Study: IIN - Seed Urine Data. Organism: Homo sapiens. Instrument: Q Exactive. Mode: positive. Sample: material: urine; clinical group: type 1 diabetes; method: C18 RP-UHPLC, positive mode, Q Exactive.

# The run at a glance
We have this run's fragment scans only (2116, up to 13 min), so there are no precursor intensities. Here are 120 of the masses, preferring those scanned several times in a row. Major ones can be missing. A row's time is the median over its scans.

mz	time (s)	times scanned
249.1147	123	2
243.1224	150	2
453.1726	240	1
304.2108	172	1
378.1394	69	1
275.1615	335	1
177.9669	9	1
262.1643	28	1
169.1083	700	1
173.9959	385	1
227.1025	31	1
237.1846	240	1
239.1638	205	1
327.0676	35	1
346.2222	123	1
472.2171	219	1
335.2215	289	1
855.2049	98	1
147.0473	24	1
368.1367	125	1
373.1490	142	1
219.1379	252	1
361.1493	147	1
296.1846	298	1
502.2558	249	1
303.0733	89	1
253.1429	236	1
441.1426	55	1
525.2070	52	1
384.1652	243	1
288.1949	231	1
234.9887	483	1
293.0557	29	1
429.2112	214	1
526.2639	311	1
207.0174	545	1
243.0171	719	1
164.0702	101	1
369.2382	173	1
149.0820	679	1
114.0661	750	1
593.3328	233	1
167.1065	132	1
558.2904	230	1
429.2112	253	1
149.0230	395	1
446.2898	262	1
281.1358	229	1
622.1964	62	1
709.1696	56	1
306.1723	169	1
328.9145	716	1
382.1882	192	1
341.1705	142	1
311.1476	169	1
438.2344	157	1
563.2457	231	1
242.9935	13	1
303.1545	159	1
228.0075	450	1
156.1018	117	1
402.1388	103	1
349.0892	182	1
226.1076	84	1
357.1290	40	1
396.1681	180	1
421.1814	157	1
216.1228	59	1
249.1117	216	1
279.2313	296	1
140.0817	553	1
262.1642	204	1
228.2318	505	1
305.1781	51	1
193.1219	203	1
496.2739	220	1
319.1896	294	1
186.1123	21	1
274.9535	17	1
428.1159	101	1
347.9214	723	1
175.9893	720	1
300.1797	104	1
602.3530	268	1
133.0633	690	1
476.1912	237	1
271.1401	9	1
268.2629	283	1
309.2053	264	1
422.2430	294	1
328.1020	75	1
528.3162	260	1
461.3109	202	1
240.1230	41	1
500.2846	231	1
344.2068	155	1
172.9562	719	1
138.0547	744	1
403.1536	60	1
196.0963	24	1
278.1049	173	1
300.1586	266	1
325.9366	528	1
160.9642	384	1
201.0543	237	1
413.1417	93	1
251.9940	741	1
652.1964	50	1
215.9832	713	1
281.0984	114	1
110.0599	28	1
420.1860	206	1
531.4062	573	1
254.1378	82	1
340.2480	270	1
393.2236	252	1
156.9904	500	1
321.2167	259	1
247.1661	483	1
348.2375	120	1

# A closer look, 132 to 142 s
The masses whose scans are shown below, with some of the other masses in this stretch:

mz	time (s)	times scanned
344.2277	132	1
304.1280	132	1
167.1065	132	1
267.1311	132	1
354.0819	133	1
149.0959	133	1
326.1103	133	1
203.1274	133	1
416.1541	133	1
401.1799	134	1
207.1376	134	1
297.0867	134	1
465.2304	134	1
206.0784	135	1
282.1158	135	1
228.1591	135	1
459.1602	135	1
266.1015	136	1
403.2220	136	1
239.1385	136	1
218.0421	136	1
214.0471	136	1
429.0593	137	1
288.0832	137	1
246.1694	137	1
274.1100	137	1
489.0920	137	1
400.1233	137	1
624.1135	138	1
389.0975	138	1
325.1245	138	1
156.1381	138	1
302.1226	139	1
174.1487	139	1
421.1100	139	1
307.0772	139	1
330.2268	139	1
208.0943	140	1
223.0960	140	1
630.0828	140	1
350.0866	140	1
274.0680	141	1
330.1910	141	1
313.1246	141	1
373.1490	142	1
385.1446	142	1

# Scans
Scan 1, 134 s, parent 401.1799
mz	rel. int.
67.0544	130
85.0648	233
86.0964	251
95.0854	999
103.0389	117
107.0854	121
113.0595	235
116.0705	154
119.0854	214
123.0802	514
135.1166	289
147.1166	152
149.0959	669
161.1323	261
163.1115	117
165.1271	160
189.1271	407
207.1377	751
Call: Small ions: 161.1323 C12H17+, 149.0959 C10H13O+, 147.1166 C11H15+, 135.1166 C10H15+, 119.0854 C9H11+, 116.0705 C5H10NO2+, 107.0854 C8H11+, 103.0389 C4H7O3+, 95.0854 C7H11+, 86.0964 C5H12N+, 85.0648 C5H9O+, 67.0544 C5H7+. Possible markers: 86.0964 (leucine or isoleucine immonium).

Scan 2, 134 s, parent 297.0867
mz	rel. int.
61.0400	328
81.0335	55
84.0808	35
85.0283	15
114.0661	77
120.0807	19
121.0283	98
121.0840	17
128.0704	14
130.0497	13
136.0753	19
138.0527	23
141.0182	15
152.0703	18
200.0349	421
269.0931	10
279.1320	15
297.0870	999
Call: C11H18N2NaO4S+; most likely C11H18N2O4S as [M+Na]+. No structure assigned. This ion alone may not settle the call. Confidence 0.80.
Assigned peaks: 81.0335 C5H5O+ | 84.0808 C5H10N+ | 120.0807 C8H10N+ (loss of C3H8NNaO4S) | 121.0283 C7H5O2+ | 136.0753 C8H10NO+ (loss of C3H8NNaO3S) | 138.0527 C5H9NNaO2+ (loss of C6H9NO2S) | 152.0703 C8H10NO2+ (loss of C3H8NNaO2S) | 200.0349 C6H11NNaO3S+ (loss of C5H7NO) | 297.0870 precursor

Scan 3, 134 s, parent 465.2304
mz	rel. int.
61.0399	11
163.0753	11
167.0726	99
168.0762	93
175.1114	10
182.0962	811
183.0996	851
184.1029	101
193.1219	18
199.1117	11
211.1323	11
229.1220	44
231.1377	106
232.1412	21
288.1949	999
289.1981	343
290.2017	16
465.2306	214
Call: Formula candidates: C26H33N4O2S+, score 0.21. Small ions: 168.0762 C7H10N3O2+.

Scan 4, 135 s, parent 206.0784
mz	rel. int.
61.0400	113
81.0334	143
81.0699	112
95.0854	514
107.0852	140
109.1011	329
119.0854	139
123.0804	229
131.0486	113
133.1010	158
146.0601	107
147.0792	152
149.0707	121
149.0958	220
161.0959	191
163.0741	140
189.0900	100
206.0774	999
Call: Composition C9H13NNaO3+; not identified further. Confidence 0.98. Likely class: Carboxylic acids and derivatives. This ion alone may not settle the call.
Assigned peaks: 81.0334 C5H5O+ (loss of C4H8NNaO2) | 81.0699 C6H9+ (loss of C3H4NNaO3) | 95.0854 C7H11+ (loss of C2H2NNaO3) | 107.0852 C8H11+ (loss of CH2NNaO3) | 109.1011 C8H13+ (loss of CNNaO3) | 119.0854 C9H11+ (loss of H2NNaO3) | 123.0804 C8H11O+ (loss of CH2NNaO2) | 131.0486 C9H7O+ | 146.0601 C9H8NO+ | 206.0774 precursor

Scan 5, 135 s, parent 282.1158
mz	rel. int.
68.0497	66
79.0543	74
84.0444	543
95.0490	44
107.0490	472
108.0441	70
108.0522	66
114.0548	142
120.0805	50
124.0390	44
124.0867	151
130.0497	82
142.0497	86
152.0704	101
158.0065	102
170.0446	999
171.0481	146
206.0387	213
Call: Small ions: 142.0497 C6H8NO3+, 130.0497 C5H8NO3+, 124.0867 C6H10N3+, 120.0805 C8H10N+, 114.0548 C5H8NO2+, 84.0444 C4H6NO+, 79.0543 C6H7+, 68.0497 C4H6N+. Possible markers: 84.0444 (glutamate or glutamine fragment).

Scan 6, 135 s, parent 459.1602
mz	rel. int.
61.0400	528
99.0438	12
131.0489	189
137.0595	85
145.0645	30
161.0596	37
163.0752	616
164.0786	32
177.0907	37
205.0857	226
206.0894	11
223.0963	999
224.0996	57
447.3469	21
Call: Formula candidates: C19H27N2O11+, score 0.63. Top candidate: [M+H]+ of C19H26N2O11. Under C19H27N2O11+: assigned product ions: 223.0963 C12H15O4+, 205.0857 C12H13O3+, 163.0752 C10H11O2+, 137.0595 C8H9O2+, 131.0489 C9H7O+.

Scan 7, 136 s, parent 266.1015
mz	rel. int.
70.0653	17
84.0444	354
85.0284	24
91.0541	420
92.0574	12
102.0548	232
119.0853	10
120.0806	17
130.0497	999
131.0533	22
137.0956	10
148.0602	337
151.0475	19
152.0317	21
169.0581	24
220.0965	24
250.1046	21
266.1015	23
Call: N-Phenylacetylglutamic acid, C13H15NO5, [M+H]+, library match (level 2). SMILES C(CC(NC(=O)Cc1ccccc1)C(=O)O)C(=O)O Stereochemistry is not determined. Class: Organic acids and derivatives > Carboxylic acids and derivatives.
Assigned peaks: 84.0444 C4H6NO+ (loss of C9H10O4) | 85.0284 C4H5O2+ (loss of C9H11NO3) | 91.0541 C7H7+ benzyl/tropylium | 102.0548 C4H8NO2+ (loss of C9H8O3) | 130.0497 C5H8NO3+ (loss of C8H8O2) | 148.0602 C5H10NO4+ (loss of C8H6O) | 220.0965 C12H14NO3+ (loss of CH2O2) | 266.1015 precursor

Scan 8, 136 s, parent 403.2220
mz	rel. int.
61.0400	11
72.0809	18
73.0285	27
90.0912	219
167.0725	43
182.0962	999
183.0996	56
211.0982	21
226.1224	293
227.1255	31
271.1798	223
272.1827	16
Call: Neutral losses: C5H8O4 to 271.1798. Small ions: 90.0912 C4H12NO+.

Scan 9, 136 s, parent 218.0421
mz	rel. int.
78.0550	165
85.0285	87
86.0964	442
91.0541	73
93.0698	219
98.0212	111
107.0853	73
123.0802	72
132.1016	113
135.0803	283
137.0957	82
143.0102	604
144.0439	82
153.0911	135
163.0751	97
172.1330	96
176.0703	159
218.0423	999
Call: Composition C9H9NNaO4+; not identified further. This ion alone may not settle the call.

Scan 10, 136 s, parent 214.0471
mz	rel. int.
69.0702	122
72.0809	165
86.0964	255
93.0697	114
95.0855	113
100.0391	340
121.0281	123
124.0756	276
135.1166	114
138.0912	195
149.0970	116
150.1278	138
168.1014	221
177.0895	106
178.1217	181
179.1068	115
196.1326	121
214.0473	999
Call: Ion formula probably C10H9NNaO3+. This ion alone may not settle the call.

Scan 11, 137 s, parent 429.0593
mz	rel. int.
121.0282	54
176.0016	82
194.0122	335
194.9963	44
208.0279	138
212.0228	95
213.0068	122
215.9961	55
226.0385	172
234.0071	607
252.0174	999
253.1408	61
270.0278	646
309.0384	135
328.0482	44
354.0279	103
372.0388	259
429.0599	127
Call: Formula candidates: C16H17N2O10S+, score 0.20. Neutral losses: C2H5NO2 to 354.0279.

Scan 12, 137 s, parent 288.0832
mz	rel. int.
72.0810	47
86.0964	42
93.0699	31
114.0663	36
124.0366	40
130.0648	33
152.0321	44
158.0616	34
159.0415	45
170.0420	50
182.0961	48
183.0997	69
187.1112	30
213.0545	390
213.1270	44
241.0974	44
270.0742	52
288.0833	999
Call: Appears at about the same time as scan 7, and the two masses fit one molecule, C13H15NO5, as [M+H]+ there and [M+Na]+ here. The ion is then C13H15NNaO5+.
Assigned peaks: 72.0810 C4H10N+ | 86.0964 C5H12N+ | 93.0699 C7H9+ (loss of C6H6NNaO5) | 124.0366 C4H7NNaO2+ (loss of C9H8O3) | 130.0648 C9H8N+ (loss of C4H7NaO5) | 152.0321 C5H7NNaO3+ (loss of C8H8O2) | 159.0415 C8H8NaO2+ (loss of C5H7NO3) | 170.0420 C5H9NNaO4+ (loss of C8H6O) | 213.0545 C13H9O3+ | 270.0742 C13H13NNaO4+ (loss of H2O) | 288.0833 precursor

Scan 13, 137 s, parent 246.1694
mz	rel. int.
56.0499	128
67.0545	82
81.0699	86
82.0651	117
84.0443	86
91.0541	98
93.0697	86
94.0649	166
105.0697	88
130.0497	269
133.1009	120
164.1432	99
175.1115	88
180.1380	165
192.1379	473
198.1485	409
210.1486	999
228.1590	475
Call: Composition C12H24NO4+; not identified further. Confidence 0.99.
Assigned peaks: 56.0499 C3H6N+ (loss of C9H18O4) | 67.0545 C5H7+ (loss of C7H17NO4) | 81.0699 C6H9+ (loss of C6H15NO4) | 82.0651 C5H8N+ (loss of C7H16O4) | 84.0443 C4H6NO+ (loss of C8H18O3) | 91.0541 C7H7+ | 93.0697 C7H9+ | 94.0649 C6H8N+ | 105.0697 C8H9+ | 130.0497 C5H8NO3+ (loss of C7H16O) | 133.1009 C10H13+ | 164.1432 C11H18N+ | 175.1115 C12H15O+ | 180.1380 C11H18NO+ | 192.1379 C12H18NO+ (loss of 3 H2O) | 198.1485 C11H20NO2+ (loss of CH4O2) | 210.1486 C12H20NO2+ (loss of 2 H2O) | 228.1590 C12H22NO3+ (loss of H2O)

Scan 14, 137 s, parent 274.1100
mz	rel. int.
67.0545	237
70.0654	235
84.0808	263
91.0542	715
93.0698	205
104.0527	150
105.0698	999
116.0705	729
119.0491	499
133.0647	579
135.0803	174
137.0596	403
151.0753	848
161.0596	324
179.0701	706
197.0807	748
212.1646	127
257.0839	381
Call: Ion formula probably C12H20NO4S+. Confidence 0.73.
Assigned peaks: 67.0545 C5H7+ | 70.0654 C4H8N+ | 84.0808 C5H10N+ (loss of C7H10O4S) | 91.0542 C7H7+ (loss of C5H13NO4S) | 93.0698 C7H9+ (loss of C5H11NO4S) | 104.0527 C4H10NS+ (loss of C8H10O4) | 105.0698 C8H9+ (loss of C4H11NO4S) | 116.0705 C5H10NO2+ (loss of C7H10O2S) | 119.0491 C8H7O+ | 133.0647 C9H9O+ | 135.0803 C9H11O+ (loss of C3H9NO3S) | 137.0596 C8H9O2+ (loss of C4H11NO2S) | 151.0753 C9H11O2+ (loss of C3H9NO2S) | 161.0596 C10H9O2+ | 179.0701 C10H11O3+ | 197.0807 C10H13O4+ (loss of C2H7NS) | 257.0839 C12H17O4S+ (loss of NH3)

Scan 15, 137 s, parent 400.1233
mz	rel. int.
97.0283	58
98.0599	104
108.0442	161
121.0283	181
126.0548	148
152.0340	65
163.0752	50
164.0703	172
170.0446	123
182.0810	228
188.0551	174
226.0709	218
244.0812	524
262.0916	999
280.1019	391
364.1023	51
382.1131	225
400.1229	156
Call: Composition C17H22NO10+; not identified further. Confidence 0.97.
Assigned peaks: 97.0283 C5H5O2+ | 98.0599 C5H8NO+ | 108.0442 C6H6NO+ | 121.0283 C7H5O2+ | 126.0548 C6H8NO2+ | 152.0340 C7H6NO3+ | 163.0752 C10H11O2+ | 164.0703 C9H10NO2+ | 170.0446 C7H8NO4+ | 182.0810 C9H12NO3+ | 188.0551 C7H10NO5+ | 226.0709 C10H12NO5+ (loss of C7H10O5) | 244.0812 C10H14NO6+ (loss of C7H8O4) | 262.0916 C10H16NO7+ (loss of C7H6O3) | 280.1019 C10H18NO8+ (loss of C7H4O2) | 364.1023 C17H18NO8+ (loss of 2 H2O) | 382.1131 C17H20NO9+ (loss of H2O) | 400.1229 precursor

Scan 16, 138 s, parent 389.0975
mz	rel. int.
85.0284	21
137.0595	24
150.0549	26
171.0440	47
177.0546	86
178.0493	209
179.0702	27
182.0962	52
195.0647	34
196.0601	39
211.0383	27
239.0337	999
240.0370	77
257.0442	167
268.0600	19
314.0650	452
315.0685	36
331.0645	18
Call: Formula candidates: C18H17N2O8+, score 0.78. Top candidate: [M+H]+ of C18H16N2O8. Under C18H17N2O8+: fragments: 314.0650 C16H12NO6+, 257.0442 C14H9O5+, 182.0962 C13H12N+, 178.0493 C9H8NO3+, 177.0546 C10H9O3+, 171.0440 C11H7O2+. Neutral losses: C2H5NO2 to 314.0650.

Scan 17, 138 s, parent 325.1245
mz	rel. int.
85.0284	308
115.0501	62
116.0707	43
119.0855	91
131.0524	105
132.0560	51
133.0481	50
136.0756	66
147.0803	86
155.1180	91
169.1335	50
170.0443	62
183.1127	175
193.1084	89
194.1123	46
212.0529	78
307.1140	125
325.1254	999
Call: Formula candidates: C12H17N6O5+, score 0.48; C12H25N2O4S2+, score 0.21. Neutral losses: H2O to 307.1140. Small ions: 119.0855 C9H11+, 116.0707 C5H10NO2+, 115.0501 C4H7N2O2+, 85.0284 C4H5O2+.

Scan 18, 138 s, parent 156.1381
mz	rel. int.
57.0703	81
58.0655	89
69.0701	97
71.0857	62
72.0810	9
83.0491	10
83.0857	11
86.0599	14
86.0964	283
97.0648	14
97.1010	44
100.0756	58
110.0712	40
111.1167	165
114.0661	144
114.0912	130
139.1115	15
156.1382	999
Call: Likely the lipid FA 9:1 amide (C9H17NO, [M+H]+). Confidence 0.77.
Assigned peaks: 57.0703 C4H9+ (loss of C5H9NO) | 58.0655 C3H8N+ (loss of C6H10O) | 69.0701 C5H9+ (loss of C4H9NO) | 71.0857 C5H11+ (loss of C4H7NO) | 83.0857 C6H11+ (loss of C3H7NO) | 86.0599 C4H8NO+ (loss of C5H10) | 86.0964 C5H12N+ (loss of C4H6O) | 97.0648 C6H9O+ (loss of C3H9N) | 97.1010 C7H13+ (loss of C2H5NO) | 100.0756 C5H10NO+ (loss of C4H8) | 111.1167 C8H15+ (loss of CH3NO) | 114.0912 C6H12NO+ (loss of C3H6) | 139.1115 C9H15O+ (loss of NH3) | 156.1382 precursor

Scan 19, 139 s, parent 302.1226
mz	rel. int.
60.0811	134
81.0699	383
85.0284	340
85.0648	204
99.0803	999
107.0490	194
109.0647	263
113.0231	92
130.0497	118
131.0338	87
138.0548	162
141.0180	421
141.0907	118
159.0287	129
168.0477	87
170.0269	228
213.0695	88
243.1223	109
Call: [M+NH4]+ of C13H16O7; a weak lead is P-cresol glucuronide, Cc1ccc(OC2OC(C(=O)O)C(O)C(O)C2O)cc1 or something close to it. This ion alone may not settle the call. Confidence 0.51.
Assigned peaks: 81.0699 C6H9+ | 85.0284 C4H5O2+ | 85.0648 C5H9O+ | 99.0803 C6H11O+ | 107.0490 C7H7O+ (loss of C6H13NO6) | 109.0647 C7H9O+ (loss of C6H11NO6) | 113.0231 C5H5O3+ (loss of C8H15NO4) | 131.0338 C5H7O4+ (loss of C8H13NO3) | 141.0180 C6H5O4+ (loss of C7H15NO3) | 141.0907 C8H13O2+ (loss of C5H7NO5) | 159.0287 C6H7O5+ (loss of C7H13NO2) | 243.1223 C12H19O5+ (loss of CHNO2)

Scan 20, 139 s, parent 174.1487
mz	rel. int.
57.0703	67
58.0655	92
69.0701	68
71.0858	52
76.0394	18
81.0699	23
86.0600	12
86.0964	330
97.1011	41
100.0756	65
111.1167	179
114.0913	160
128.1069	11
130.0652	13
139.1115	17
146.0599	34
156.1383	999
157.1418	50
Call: C9H20NO2+; most likely C9H19NO2 as [M+H]+. No structure assigned. Confidence 0.86.
Assigned peaks: 57.0703 C4H9+ (loss of C5H11NO2) | 58.0655 C3H8N+ (loss of C6H12O2) | 69.0701 C5H9+ (loss of C4H11NO2) | 71.0858 C5H11+ (loss of C4H9NO2) | 86.0964 C5H12N+ (loss of C4H8O2) | 97.1011 C7H13+ (loss of C2H7NO2) | 100.0756 C5H10NO+ (loss of C4H10O) | 111.1167 C8H15+ (loss of CH5NO2) | 114.0913 C6H12NO+ (loss of C3H8O) | 156.1383 C9H18NO+ (loss of H2O)

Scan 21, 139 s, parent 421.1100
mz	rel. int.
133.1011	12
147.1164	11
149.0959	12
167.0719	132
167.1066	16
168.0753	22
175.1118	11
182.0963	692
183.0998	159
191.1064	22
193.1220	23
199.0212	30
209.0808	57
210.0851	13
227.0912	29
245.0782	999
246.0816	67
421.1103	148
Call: C18H22NaO10+; most likely C18H22O10 as [M+Na]+. No structure assigned. A better scan would help confirm this. Confidence 0.75.
Assigned peaks: 209.0808 C11H13O4+ | 245.0782 C12H14NaO4+ (loss of C6H8O6) | 421.1103 precursor

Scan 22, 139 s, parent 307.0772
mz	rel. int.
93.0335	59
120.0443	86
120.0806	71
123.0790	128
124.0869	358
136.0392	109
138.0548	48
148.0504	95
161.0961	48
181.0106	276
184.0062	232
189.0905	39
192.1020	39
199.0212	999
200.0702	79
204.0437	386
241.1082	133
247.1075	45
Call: Comes out with scan 19, and together they fit one molecule, C13H16O7, as [M+NH4]+ there and [M+Na]+ here. Going by this scan only: Small ions: 93.0335 C6H5O+.

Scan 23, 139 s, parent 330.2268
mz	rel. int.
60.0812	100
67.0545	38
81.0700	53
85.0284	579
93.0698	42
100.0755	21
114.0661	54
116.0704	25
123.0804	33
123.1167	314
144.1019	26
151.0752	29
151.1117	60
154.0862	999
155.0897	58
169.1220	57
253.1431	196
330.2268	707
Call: Lipid: CAR 10:1;O (C17H31NO5, [M+H]+). The places of the oxygens and of any double bond are not determined.
Assigned peaks: 60.0812 C3H10N+ | 81.0700 C6H9+ | 85.0284 C4H5O2+ | 93.0698 C7H9+ | 123.1167 C9H15+ | 151.1117 C10H15O+ (loss of C7H17NO4) | 154.0862 C8H12NO2+ (loss of C9H20O3) | 169.1220 C10H17O2+ (loss of C7H15NO3) | 253.1431 C14H21O4+ | 330.2268 precursor

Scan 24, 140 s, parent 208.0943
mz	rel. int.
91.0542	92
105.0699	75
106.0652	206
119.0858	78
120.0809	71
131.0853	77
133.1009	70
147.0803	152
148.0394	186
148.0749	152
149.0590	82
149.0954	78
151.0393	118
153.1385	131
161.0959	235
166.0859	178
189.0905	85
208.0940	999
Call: Ion formula probably C9H15NNaO3+. This ion alone may not settle the call.

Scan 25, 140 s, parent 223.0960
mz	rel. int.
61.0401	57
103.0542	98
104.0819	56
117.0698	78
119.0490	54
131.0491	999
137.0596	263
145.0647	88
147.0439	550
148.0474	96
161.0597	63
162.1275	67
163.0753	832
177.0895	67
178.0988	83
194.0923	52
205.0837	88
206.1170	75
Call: Composition C12H15O4+; not identified further. Confidence 1.00.
Assigned peaks: 103.0542 C8H7+ (loss of C4H8O4) | 117.0698 C9H9+ (loss of C3H6O4) | 119.0490 C8H7O+ (loss of C4H8O3) | 131.0491 C9H7O+ (loss of C3H8O3) | 137.0596 C8H9O2+ (loss of C4H6O2) | 145.0647 C10H9O+ (loss of C2H6O3) | 147.0439 C9H7O2+ (loss of C3H8O2) | 161.0597 C10H9O2+ (loss of C2H6O2) | 163.0753 C10H11O2+ (loss of C2H4O2)

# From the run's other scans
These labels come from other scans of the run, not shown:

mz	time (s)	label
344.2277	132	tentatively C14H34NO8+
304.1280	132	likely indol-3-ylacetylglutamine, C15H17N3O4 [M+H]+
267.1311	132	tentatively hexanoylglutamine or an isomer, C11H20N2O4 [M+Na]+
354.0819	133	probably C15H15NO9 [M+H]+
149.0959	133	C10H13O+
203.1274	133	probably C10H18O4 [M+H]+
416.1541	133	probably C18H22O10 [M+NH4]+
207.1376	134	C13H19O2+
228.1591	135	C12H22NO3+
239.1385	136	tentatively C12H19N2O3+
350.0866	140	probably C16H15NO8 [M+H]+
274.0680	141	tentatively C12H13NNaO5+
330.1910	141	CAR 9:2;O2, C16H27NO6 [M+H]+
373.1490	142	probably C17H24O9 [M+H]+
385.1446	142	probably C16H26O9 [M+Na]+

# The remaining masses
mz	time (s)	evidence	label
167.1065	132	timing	probably [M+H-2H2O]+ of the molecule that gives 203.1274 (C10H18O4)
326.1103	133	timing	probably [M+Na]+ of the molecule that gives 304.1280 (likely indol-3-ylacetylglutamine)
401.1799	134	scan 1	no label
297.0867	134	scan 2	probably C11H18N2O4S [M+Na]+
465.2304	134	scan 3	no label
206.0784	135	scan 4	probably C9H13NNaO3+
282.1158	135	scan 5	no label
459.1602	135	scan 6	no label
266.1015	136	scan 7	putatively N-Phenylacetylglutamic acid, C13H15NO5 [M+H]+
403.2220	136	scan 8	no label
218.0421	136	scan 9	probably C9H9NNaO4+
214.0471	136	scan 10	tentatively C10H9NNaO3+
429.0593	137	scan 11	no label
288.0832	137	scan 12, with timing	probably [M+Na]+ of the molecule that gives 266.1015 (putatively N-Phenylacetylglutamic acid)
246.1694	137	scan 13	C12H24NO4+
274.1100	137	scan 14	tentatively C12H20NO4S+
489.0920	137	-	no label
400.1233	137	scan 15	C17H22NO10+
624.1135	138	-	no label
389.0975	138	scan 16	no label
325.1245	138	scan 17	no label
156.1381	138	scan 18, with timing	likely FA 9:1 amide, C9H17NO [M+H]+, though it may just be [M+H-H2O]+ of the molecule that gives 174.1487 (C9H19NO2)
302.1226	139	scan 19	tentatively P-cresol glucuronide or an isomer, C13H16O7 [M+NH4]+
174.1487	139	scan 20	probably C9H19NO2 [M+H]+
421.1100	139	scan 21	probably C18H22O10 [M+Na]+
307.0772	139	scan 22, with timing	probably [M+Na]+ of the molecule that gives 302.1226 (tentatively P-cresol glucuronide or an isomer)
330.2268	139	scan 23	CAR 10:1;O, C17H31NO5 [M+H]+
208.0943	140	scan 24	tentatively C9H15NNaO3+
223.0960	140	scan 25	C12H15O4+
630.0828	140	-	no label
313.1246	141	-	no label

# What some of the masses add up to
- At 132 s, 2 masses probably come from one molecule, likely indol-3-ylacetylglutamine (C15H17N3O4): 304.1280 [M+H]+ and 326.1103 [M+Na]+.
- At 133 s, 2 masses probably come from one molecule, C10H18O4: 203.1274 [M+H]+ and 167.1065 [M+H-2H2O]+.
- At 136 s, 2 masses probably come from one molecule, putatively N-Phenylacetylglutamic acid (C13H15NO5): 266.1015 [M+H]+ and 288.0832 [M+Na]+.
- At 139 s, 2 masses probably come from one molecule, tentatively P-cresol glucuronide or an isomer (C13H16O7): 302.1226 [M+NH4]+ and 307.0772 [M+Na]+.